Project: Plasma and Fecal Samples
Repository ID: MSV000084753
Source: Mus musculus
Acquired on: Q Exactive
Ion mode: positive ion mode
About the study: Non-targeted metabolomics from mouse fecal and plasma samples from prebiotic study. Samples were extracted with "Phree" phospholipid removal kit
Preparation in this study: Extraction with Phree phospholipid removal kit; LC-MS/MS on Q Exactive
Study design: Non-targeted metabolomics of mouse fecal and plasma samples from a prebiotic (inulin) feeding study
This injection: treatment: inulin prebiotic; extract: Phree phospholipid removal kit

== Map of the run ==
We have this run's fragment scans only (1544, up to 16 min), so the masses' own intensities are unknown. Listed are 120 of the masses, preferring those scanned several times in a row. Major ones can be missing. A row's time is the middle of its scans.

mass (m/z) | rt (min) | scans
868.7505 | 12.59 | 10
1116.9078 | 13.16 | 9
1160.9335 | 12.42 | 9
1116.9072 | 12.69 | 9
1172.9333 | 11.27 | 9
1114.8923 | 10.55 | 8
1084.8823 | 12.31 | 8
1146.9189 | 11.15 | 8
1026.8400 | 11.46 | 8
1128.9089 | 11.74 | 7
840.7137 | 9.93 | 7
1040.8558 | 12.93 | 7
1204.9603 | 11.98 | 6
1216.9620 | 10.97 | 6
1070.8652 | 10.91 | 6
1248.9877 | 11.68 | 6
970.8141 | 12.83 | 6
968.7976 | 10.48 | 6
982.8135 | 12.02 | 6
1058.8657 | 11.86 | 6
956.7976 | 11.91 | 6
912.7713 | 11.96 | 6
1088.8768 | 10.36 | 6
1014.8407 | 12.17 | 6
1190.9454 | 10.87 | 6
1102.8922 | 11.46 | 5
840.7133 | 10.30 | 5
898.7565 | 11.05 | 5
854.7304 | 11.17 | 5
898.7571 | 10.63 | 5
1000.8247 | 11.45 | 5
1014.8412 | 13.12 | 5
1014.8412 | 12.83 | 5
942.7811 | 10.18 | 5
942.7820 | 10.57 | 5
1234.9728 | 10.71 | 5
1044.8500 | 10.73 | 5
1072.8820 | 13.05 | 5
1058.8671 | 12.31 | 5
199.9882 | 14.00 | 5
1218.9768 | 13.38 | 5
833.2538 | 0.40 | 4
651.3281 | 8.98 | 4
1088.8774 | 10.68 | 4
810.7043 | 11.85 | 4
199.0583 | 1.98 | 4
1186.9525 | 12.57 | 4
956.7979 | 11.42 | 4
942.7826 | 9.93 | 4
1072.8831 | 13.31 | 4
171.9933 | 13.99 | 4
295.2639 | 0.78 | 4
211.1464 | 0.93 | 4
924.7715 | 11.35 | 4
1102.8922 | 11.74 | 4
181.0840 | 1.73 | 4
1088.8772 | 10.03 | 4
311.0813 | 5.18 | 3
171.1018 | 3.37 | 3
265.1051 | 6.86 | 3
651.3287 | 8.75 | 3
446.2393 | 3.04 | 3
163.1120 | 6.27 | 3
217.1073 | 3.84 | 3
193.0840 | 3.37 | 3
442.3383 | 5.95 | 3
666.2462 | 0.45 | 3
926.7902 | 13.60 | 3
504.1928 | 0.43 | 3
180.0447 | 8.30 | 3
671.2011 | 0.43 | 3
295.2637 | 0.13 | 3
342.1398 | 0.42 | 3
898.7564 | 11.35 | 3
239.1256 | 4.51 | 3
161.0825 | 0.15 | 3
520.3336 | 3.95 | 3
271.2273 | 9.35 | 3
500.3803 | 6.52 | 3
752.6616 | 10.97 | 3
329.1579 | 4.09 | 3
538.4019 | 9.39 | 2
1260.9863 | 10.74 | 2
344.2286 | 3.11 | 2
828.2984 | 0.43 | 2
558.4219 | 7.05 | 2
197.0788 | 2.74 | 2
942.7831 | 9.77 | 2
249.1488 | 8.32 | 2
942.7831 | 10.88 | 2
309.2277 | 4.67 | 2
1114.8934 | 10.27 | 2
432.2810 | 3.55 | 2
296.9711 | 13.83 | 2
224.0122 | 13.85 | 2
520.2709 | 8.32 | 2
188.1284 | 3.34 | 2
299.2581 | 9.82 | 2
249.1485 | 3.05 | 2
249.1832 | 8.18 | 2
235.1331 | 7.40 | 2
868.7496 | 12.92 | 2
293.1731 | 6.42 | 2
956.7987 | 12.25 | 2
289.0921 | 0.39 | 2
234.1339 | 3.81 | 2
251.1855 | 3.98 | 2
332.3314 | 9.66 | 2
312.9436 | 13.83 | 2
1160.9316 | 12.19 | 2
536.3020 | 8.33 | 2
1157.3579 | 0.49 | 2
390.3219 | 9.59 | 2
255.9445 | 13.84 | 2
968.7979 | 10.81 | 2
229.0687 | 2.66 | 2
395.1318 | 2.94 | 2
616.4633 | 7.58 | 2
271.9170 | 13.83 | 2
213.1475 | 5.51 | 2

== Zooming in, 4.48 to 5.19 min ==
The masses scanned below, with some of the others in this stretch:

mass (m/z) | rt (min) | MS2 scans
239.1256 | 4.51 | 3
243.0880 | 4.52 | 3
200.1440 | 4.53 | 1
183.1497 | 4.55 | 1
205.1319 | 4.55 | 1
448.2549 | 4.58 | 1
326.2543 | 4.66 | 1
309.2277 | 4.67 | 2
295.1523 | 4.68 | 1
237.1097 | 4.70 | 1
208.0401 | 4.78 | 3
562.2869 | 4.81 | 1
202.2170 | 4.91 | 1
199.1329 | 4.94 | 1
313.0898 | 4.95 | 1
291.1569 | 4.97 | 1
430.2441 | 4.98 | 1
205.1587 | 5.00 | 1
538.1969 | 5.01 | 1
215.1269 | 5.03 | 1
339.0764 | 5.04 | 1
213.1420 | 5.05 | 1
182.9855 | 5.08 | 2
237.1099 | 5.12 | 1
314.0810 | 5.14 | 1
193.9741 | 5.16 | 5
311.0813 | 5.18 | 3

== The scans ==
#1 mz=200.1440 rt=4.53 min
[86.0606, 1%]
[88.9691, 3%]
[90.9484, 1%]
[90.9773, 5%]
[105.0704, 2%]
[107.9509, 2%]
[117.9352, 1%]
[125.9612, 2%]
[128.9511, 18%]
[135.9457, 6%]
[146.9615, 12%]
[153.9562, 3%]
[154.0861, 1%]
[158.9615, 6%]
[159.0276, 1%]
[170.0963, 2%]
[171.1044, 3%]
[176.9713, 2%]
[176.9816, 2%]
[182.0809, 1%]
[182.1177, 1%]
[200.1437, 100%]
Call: Reads as inorganic or metal-containing ion. (p = 0.80)

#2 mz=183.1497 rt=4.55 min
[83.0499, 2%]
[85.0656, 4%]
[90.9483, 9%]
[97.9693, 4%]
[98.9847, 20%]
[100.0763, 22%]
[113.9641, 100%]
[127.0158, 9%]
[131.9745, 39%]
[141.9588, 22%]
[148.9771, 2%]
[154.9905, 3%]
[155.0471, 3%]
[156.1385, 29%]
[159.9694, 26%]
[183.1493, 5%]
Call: Ion formula C10H19N2O+; adduct and structure open. This scan alone may not settle the call. Much of the strong signal is not assigned to this ion.

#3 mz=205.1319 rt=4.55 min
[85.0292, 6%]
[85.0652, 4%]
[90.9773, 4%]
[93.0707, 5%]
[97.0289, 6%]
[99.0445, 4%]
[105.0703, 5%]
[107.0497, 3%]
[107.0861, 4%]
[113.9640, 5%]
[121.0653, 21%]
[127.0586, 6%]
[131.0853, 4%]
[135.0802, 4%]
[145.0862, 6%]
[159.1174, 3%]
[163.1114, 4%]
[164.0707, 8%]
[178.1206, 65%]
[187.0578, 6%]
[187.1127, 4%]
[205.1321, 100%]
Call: Ion formula C10H18N2NaO+; adduct and structure open. This scan alone may not settle the call. (p = 0.92).
Annotated peaks: 85.0652 C5H9O+ | 93.0707 C7H9+ | 105.0703 C8H9+ | 107.0497 C7H7O+ | 107.0861 C8H11+ | 121.0653 C8H9O+ | 131.0853 C10H11+ | 135.0802 C9H11O+ | 178.1206 C9H17NNaO+ | 205.1321 C10H18N2NaO+ (precursor)

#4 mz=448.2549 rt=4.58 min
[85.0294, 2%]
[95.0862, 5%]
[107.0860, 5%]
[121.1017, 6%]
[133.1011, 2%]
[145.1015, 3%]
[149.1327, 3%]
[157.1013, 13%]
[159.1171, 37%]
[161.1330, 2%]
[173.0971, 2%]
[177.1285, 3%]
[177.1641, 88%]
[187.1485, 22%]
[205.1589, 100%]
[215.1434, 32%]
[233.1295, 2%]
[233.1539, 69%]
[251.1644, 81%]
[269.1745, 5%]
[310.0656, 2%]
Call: C21H38NO9+; most likely C21H34O9 as [M+NH4]+. No structure assigned. (p = 0.98). Class: Prenol lipids.
Annotated peaks: 95.0862 C7H11+ | 107.0860 C8H11+ | 121.1017 C9H13+ | 157.1013 C12H13+ | 159.1171 C12H15+ | 177.1641 C13H21+ | 187.1485 C14H19+ | 205.1589 C14H21O+ | 215.1434 C15H19O+ | 233.1539 C15H21O2+ | 251.1644 C15H23O3+ | 269.1745 C15H25O4+

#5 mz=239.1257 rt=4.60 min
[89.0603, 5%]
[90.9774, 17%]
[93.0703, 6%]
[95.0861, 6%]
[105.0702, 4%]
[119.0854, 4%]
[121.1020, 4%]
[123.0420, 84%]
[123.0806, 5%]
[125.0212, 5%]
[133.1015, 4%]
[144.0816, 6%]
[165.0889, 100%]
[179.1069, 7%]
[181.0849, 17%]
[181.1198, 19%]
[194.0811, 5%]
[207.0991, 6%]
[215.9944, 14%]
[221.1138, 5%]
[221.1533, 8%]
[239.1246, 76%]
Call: C11H20NaO4+; most likely C11H20O4 as [M+Na]+. No structure assigned. (p = 0.80).
Annotated peaks: 89.0603 C4H9O2+ | 93.0703 C7H9+ | 95.0861 C7H11+ | 105.0702 C8H9+ | 119.0854 C9H11+ | 121.1020 C9H13+ | 123.0420 C5H8NaO2+ | 123.0806 C8H11O+ | 125.0212 C4H6NaO3+ | 133.1015 C10H13+ | 165.0889 C8H14NaO2+ | 179.1069 C11H15O2+ | 181.0849 C8H14NaO3+ | 181.1198 C9H18NaO2+ | 207.0991 C10H16NaO3+ | 239.1246 C11H20NaO4+ (precursor)

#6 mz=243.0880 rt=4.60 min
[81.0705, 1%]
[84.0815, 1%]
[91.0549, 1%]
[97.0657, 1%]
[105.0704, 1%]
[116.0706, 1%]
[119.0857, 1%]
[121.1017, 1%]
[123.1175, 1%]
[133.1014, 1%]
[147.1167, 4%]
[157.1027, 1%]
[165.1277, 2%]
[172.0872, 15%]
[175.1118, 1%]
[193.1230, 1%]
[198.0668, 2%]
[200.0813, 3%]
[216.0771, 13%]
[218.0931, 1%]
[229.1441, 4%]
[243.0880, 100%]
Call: [M+H]+ of C12H10N4O2; best candidate, uncertain: lumichrome, Cc1cc2nc3[nH]c(=O)[nH]c(=O)c3nc2cc1C. (p = 0.55). Class: Pteridines and derivatives.
Structure candidates for C12H10N4O2 [M+H]+, most likely first: lumichrome, Cc1cc2nc3[nH]c(=O)[nH]c(=O)c3nc2cc1C: 0.55 | 8,9-dimethyl-1H-pyrimido[5,4-c]cinnoline-2,4-dione, Cc1cc2nnc3c(=O)[nH]c(=O)[nH]c3c2cc1C: 0.03 | none of these: 0.42
Annotated peaks: 91.0549 C7H7+ | 105.0704 C8H9+ | 119.0857 C9H11+ | 172.0872 C10H10N3+ | 198.0668 C11H8N3O+ | 216.0771 C11H10N3O2+ | 243.0880 C12H11N4O2+ (precursor)

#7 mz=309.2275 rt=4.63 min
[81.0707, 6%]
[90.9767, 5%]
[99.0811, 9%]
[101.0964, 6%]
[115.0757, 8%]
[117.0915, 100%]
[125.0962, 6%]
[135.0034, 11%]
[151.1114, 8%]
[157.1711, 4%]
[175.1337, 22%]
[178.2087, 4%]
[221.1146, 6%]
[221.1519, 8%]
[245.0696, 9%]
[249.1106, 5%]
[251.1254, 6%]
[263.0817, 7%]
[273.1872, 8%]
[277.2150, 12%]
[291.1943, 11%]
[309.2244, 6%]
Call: C15H33O6+; most likely C15H32O6 as [M+H]+. No structure assigned. (p = 0.93). Class: Organooxygen compounds.
Structure candidates for C15H32O6 [M+H]+, most likely first: PPG (5), CC(O)COC(C)COC(C)COC(C)COC(C)CO: 0.28 | OCCCOCCCOCCCOCCCOCCCO: 0.06 | CC(O)COCC(C)OC(C)COCC(C)OC(C)CO: 0.04 | none of these: 0.62
Annotated peaks: 81.0707 C6H9+ | 99.0811 C6H11O+ | 101.0964 C6H13O+ | 115.0757 C6H11O2+ | 117.0915 C6H13O2+ | 125.0962 C8H13O+ | 151.1114 C10H15O+ | 175.1337 C9H19O3+ | 309.2244 C15H33O6+ (precursor)

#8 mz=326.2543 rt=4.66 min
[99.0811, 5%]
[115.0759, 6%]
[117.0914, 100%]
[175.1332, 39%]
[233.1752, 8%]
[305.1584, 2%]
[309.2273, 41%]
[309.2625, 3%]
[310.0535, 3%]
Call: Elutes with scan 7, and the two masses fit one molecule, C15H32O6, as [M+H]+ there and [M+NH4]+ here. [M+NH4]+ of C15H32O6; a weak lead is PPG (5), CC(O)COC(C)COC(C)COC(C)COC(C)CO or something close to it. (p = 0.57). Class: Organooxygen compounds.
Structure candidates for C15H32O6 [M+NH4]+, most likely first: PPG (5), CC(O)COC(C)COC(C)COC(C)COC(C)CO: 0.33 | OCCCOCCCOCCCOCCCOCCCO: 0.22 | CC(O)COCC(C)OCC(C)OCC(C)OCC(C)O (in silico): 0.06 | CC(O)COC(C)COCC(C)OCC(C)OCC(C)O: 0.04 | CC(O)COCC(C)OC(C)COCC(C)OC(C)CO: 0.03 | none of these: 0.32
Annotated peaks: 99.0811 C6H11O+ | 115.0759 C6H11O2+ | 117.0914 C6H13O2+ | 175.1332 C9H19O3+ | 233.1752 C12H25O4+ | 309.2273 C15H33O6+

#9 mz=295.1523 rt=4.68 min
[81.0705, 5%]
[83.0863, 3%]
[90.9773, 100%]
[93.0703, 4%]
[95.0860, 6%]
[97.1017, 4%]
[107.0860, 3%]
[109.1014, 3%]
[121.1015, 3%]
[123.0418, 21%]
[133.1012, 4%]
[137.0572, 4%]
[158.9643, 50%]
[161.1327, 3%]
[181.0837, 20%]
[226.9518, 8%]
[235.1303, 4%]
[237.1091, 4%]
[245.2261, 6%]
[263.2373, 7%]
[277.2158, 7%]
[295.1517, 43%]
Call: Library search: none. No formula scored well. Low-mass fragments fit 95.0860 C7H11+, 81.0705 C6H9+.

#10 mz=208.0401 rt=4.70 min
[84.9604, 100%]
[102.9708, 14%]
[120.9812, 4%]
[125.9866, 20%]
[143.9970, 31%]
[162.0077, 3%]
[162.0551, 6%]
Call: Probably not a sample metabolite as such: calcium adduct ion, CaC7H10N3O2+. (p = 0.80)

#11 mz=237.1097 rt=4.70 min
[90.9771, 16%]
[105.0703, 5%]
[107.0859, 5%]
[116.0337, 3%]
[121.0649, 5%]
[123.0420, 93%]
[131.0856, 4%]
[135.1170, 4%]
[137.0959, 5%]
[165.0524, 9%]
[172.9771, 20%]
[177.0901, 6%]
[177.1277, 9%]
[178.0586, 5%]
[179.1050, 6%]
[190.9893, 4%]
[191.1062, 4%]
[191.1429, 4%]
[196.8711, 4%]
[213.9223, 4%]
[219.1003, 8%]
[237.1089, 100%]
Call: Ion formula probably C11H18NaO4+. The call may need more than this one scan. (p = 0.69).
Annotated peaks: 105.0703 C8H9+ | 107.0859 C8H11+ | 121.0649 C8H9O+ | 123.0420 C5H8NaO2+ | 131.0856 C10H11+ | 135.1170 C10H15+ | 137.0959 C9H13O+ | 165.0524 C7H10NaO3+ | 177.0901 C9H14NaO2+ | 179.1050 C9H16NaO2+ | 219.1003 C11H16NaO3+ | 237.1089 C11H18NaO4+ (precursor)

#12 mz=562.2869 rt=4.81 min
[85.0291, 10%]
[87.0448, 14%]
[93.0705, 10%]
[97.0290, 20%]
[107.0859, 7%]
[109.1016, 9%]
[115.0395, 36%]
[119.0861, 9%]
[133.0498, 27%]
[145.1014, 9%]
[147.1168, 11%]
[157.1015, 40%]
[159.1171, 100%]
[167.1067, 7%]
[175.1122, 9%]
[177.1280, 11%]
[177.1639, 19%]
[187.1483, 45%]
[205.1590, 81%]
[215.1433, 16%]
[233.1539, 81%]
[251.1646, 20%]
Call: C26H44NO12+; most likely C26H40O12 as [M+NH4]+. No structure assigned. (p = 0.99).
Structure candidates for C26H40O12 [M+NH4]+, most likely first: CC1=CCCC(COC2OC(COC3OCC(O)(CO)C3O)C(O)C(O)C2O)=CC2OC(=O)C(C)C2CC1: 0.40 | none of these: 0.60
Annotated peaks: 85.0291 C4H5O2+ | 87.0448 C4H7O2+ | 93.0705 C7H9+ | 97.0290 C5H5O2+ | 107.0859 C8H11+ | 109.1016 C8H13+ | 115.0395 C5H7O3+ | 119.0861 C9H11+ | 133.0498 C5H9O4+ | 145.1014 C11H13+ | 147.1168 C11H15+ | 157.1015 C12H13+ | 159.1171 C12H15+ | 167.1067 C10H15O2+ | 175.1122 C12H15O+ | 177.1280 C12H17O+ | 177.1639 C13H21+ | 187.1483 C14H19+ | 205.1590 C14H21O+ | 215.1433 C15H19O+ | 233.1539 C15H21O2+ | 251.1646 C15H23O3+

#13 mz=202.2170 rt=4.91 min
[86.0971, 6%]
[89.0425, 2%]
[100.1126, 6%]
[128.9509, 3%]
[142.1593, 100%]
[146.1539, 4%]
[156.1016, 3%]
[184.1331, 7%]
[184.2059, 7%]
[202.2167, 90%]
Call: C12H28NO+; most likely C12H27NO as [M+H]+. No structure assigned. (p = 0.94).
Structure candidates for C12H27NO [M+H]+, most likely first: 4-(dibutylamino)butan-2-ol, CCCCN(CCCC)CCC(C)O (in silico): 0.16 | none of these: 0.84
Annotated peaks: 86.0971 C5H12N+ | 100.1126 C6H14N+ | 142.1593 C9H20N+ | 184.2059 C12H26N+ | 202.2167 C12H28NO+ (precursor)

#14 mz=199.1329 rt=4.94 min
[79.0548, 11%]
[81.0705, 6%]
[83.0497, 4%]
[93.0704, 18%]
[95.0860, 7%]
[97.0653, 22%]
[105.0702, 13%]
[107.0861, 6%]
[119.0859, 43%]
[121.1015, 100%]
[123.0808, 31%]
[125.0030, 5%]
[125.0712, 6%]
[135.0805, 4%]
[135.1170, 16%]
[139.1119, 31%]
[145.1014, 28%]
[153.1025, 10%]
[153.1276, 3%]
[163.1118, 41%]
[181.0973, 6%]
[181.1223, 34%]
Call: C11H19O3+; most likely C11H18O3 as [M+H]+. No structure assigned. (p = 0.88).
Annotated peaks: 79.0548 C6H7+ | 81.0705 C6H9+ | 93.0704 C7H9+ | 95.0860 C7H11+ | 97.0653 C6H9O+ | 105.0702 C8H9+ | 107.0861 C8H11+ | 119.0859 C9H11+ | 121.1015 C9H13+ | 123.0808 C8H11O+ | 135.1170 C10H15+ | 139.1119 C9H15O+ | 145.1014 C11H13+ | 163.1118 C11H15O+ | 181.1223 C11H17O2+

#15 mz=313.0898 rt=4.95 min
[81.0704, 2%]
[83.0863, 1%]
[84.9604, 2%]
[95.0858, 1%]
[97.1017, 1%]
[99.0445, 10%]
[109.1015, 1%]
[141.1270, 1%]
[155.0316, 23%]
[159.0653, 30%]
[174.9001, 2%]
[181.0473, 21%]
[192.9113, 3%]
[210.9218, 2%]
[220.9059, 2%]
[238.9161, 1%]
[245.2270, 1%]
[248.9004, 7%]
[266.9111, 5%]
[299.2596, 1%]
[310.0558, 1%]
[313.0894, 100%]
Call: C12H18NaO8+; most likely C12H18O8 as [M+Na]+. No structure assigned. (p = 0.95).
Structure candidates for C12H18O8 [M+Na]+, most likely first: COC(=O)CCC(=O)OCCOC(=O)CCC(=O)OC: 0.17 | 2-(2-acetyloxypropanoyloxy)ethyl 2-acetyloxypropanoate, CC(=O)OC(C)C(=O)OCCOC(=O)C(C)OC(C)=O: 0.11 | 2,3-diacetyloxypropyl 2-acetyloxypropanoate, CC(=O)OCC(COC(=O)C(C)OC(C)=O)OC(C)=O: 0.10 | 2-(3-acetyloxypropanoyloxy)ethyl 3-acetyloxypropanoate, CC(=O)OCCC(=O)OCCOC(=O)CCOC(C)=O: 0.09 | none of these: 0.53
Annotated peaks: 81.0704 C6H9+ | 95.0858 C7H11+ | 99.0445 C5H7O2+ | 155.0316 C5H8NaO4+ | 159.0653 C7H11O4+ | 181.0473 C7H10NaO4+ | 313.0894 C12H18NaO8+ (precursor)

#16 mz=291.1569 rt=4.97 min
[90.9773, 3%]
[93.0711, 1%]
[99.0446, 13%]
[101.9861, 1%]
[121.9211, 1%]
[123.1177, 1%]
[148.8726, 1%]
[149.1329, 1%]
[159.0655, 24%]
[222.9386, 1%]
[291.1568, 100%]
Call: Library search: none. Candidate ion formulas, none certain: C15H24NaO4+ 0.11. Low-mass fragments fit 159.0655 C7H11O4+, 99.0446 C5H7O2+.

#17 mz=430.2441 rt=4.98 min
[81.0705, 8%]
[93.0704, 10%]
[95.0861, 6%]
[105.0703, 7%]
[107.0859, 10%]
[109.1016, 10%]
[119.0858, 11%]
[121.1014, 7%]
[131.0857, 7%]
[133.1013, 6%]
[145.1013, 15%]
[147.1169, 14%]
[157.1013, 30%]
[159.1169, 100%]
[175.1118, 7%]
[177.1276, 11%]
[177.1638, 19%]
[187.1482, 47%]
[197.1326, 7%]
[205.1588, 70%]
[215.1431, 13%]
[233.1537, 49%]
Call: sonchuside A, C21H32O8, [M+NH4]+, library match (level 2). SMILES CC1=CCC(OC2OC(CO)C(O)C(O)C2O)C(C)=CC2OC(=O)C(C)C2CC1 Isomers are not excluded. Compound class: Lipids and lipid-like molecules > Prenol lipids.
Annotated peaks: 81.0705 C6H9+ | 93.0704 C7H9+ | 105.0703 C8H9+ | 107.0859 C8H11+ | 109.1016 C8H13+ | 119.0858 C9H11+ | 121.1014 C9H13+ | 131.0857 C10H11+ | 133.1013 C10H13+ | 145.1013 C11H13+ | 147.1169 C11H15+ | 157.1013 C12H13+ | 159.1169 C12H15+ | 175.1118 C12H15O+ | 177.1276 C12H17O+ | 177.1638 C13H21+ | 187.1482 C14H19+ | 205.1588 C14H21O+ | 215.1431 C15H19O+ | 233.1537 C15H21O2+

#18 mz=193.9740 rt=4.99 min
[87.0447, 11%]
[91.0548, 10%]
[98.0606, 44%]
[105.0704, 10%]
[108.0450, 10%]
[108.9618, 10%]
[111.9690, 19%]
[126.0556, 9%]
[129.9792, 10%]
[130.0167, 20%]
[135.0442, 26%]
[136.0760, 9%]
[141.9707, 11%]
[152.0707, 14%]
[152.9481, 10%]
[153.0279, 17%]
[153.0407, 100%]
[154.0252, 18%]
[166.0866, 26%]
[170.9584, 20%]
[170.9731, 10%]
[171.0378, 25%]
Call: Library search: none. No formula scored well.

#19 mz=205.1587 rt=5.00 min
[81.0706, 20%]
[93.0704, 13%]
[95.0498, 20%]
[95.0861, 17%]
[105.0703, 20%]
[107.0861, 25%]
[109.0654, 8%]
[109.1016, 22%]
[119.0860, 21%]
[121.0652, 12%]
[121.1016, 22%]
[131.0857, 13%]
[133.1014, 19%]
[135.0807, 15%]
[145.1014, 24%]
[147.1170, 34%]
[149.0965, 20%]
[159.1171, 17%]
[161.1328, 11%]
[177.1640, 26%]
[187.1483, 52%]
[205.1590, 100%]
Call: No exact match. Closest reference: 1-methyl-4-(6-methylhept-5-en-2-yl)-2,3-dioxabicyclo[2.2.2]oct-5-ene, CC(C)=CCCC(C)C12C=CC(C)(CC1)OO2 ([M+H-H2O]+ 219.1743), shifted by -14.0157 (-CH2). That gives C14H21O+. The formula is firmer than the structure.
Annotated peaks: 81.0706 C6H9+ | 93.0704 C7H9+ | 95.0498 C6H7O+ | 95.0861 C7H11+ | 105.0703 C8H9+ | 107.0861 C8H11+ | 109.0654 C7H9O+ | 109.1016 C8H13+ | 119.0860 C9H11+ | 121.0652 C8H9O+ | 121.1016 C9H13+ | 131.0857 C10H11+ | 133.1014 C10H13+ | 135.0807 C9H11O+ | 145.1014 C11H13+ | 147.1170 C11H15+ | 149.0965 C10H13O+ | 159.1171 C12H15+ | 161.1328 C12H17+ | 177.1640 C13H21+ | 187.1483 C14H19+ | 205.1590 C14H21O+ (precursor)

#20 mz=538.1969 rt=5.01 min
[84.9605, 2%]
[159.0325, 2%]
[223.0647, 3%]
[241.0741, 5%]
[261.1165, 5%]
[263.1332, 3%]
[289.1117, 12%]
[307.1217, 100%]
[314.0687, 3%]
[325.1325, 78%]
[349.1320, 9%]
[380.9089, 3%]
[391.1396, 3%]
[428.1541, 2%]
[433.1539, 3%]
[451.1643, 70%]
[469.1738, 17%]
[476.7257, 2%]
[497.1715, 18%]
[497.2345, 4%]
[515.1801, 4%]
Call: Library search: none. No formula scored well.

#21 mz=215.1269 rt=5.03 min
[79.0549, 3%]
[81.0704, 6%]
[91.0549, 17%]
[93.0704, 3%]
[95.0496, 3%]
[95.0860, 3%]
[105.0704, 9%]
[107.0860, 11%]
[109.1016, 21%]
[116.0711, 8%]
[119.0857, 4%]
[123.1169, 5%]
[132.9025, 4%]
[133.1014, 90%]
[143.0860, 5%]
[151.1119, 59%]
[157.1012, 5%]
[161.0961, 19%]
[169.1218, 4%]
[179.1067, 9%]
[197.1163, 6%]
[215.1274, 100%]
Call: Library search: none. No formula scored well. Mass differences fit 3 H2O to 161.0961, CH2O2 + H2O to 151.1119. Low-mass fragments fit 151.1119 C10H15O+, 123.1169 C9H15+, 109.1016 C8H13+, 107.0860 C8H11+, 81.0704 C6H9+.

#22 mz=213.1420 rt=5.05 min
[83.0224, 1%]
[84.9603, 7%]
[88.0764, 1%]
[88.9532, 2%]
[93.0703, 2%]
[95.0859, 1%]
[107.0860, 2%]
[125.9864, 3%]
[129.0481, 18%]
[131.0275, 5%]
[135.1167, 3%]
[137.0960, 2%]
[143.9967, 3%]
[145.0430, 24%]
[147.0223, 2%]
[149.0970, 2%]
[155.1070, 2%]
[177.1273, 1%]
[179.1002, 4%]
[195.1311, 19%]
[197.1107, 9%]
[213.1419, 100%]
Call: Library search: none. No formula scored well. Mass differences fit H2O to 195.1311. Low-mass fragments fit 135.1167 C10H15+, 107.0860 C8H11+, 95.0859 C7H11+, 93.0703 C7H9+.

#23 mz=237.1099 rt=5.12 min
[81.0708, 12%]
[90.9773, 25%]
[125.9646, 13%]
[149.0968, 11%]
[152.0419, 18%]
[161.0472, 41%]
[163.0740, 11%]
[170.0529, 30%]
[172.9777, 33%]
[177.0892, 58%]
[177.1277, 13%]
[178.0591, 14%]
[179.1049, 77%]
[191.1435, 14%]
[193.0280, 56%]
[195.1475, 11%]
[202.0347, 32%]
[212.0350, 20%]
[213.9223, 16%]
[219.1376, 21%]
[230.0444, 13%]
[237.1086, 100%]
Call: Ion formula probably C11H18NaO4+. This scan alone may not settle the call.

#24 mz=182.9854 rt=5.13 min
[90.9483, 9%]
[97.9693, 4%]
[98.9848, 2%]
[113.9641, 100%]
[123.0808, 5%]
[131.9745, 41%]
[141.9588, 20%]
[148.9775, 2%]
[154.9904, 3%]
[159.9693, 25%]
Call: Reads as inorganic or metal-containing ion. (p = 0.80)

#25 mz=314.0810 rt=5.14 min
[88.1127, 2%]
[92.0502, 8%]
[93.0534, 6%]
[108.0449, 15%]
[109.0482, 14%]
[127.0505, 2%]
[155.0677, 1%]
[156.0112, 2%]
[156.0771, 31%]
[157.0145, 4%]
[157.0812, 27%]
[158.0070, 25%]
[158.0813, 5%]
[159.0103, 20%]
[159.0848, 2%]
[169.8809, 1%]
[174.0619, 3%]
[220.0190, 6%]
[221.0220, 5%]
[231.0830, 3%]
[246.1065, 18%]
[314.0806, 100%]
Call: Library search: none. No formula scored well. Low-mass fragments fit 158.0813 C7H12NO3+, 156.0771 C6H10N3O2+, 127.0505 C5H7N2O2+, 108.0449 C6H6NO+, 92.0502 C6H6N+, 88.1127 C5H14N+.

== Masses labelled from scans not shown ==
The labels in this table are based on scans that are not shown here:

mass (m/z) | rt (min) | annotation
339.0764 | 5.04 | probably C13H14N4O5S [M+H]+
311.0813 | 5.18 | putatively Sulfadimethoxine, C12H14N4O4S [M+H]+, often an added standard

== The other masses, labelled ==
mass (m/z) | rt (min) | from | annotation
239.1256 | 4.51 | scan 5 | probably C11H20O4 [M+Na]+
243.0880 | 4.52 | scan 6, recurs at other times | tentatively lumichrome, C12H10N4O2 [M+H]+ (perhaps background, or a peak's tail)
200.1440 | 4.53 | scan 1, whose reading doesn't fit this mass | no label
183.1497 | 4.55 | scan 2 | probably C10H19N2O+ (the spectrum may be mixed)
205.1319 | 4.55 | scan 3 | probably C10H18N2NaO+
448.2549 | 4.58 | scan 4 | probably C21H34O9 [M+NH4]+
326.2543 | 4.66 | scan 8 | tentatively PPG (5) or an isomer, C15H32O6 [M+NH4]+, usually a lab contaminant
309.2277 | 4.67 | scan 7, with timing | probably [M+H]+ of the molecule that gives 326.2543 (tentatively PPG (5) or an isomer), usually a lab contaminant
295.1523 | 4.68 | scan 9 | no label
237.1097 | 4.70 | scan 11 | tentatively C11H18NaO4+
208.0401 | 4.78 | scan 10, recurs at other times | probably a calcium adduct ion (perhaps background, or a peak's tail)
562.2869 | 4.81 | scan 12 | probably C26H40O12 [M+NH4]+
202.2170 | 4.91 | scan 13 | probably C12H27NO [M+H]+
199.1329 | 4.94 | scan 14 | probably C11H18O3 [M+H]+
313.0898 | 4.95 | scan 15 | probably C12H18O8 [M+Na]+
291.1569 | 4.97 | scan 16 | no label
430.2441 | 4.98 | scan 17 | putatively sonchuside A or an isomer, C21H32O8 [M+NH4]+
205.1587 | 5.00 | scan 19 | C14H21O+
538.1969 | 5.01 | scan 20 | no label
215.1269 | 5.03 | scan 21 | no label
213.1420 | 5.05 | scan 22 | no label
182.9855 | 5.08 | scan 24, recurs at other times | probably an inorganic or metal-containing ion (perhaps background, or a peak's tail)
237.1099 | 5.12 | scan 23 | tentatively C11H18NaO4+
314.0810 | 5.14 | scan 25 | no label
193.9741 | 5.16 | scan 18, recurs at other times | no label (perhaps background, or a peak's tail)

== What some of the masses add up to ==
- At 4.66 min, 2 masses probably come from one molecule, tentatively PPG (5) or an isomer (C15H32O6), usually a lab contaminant: 326.2543 [M+NH4]+ and 309.2277 [M+H]+.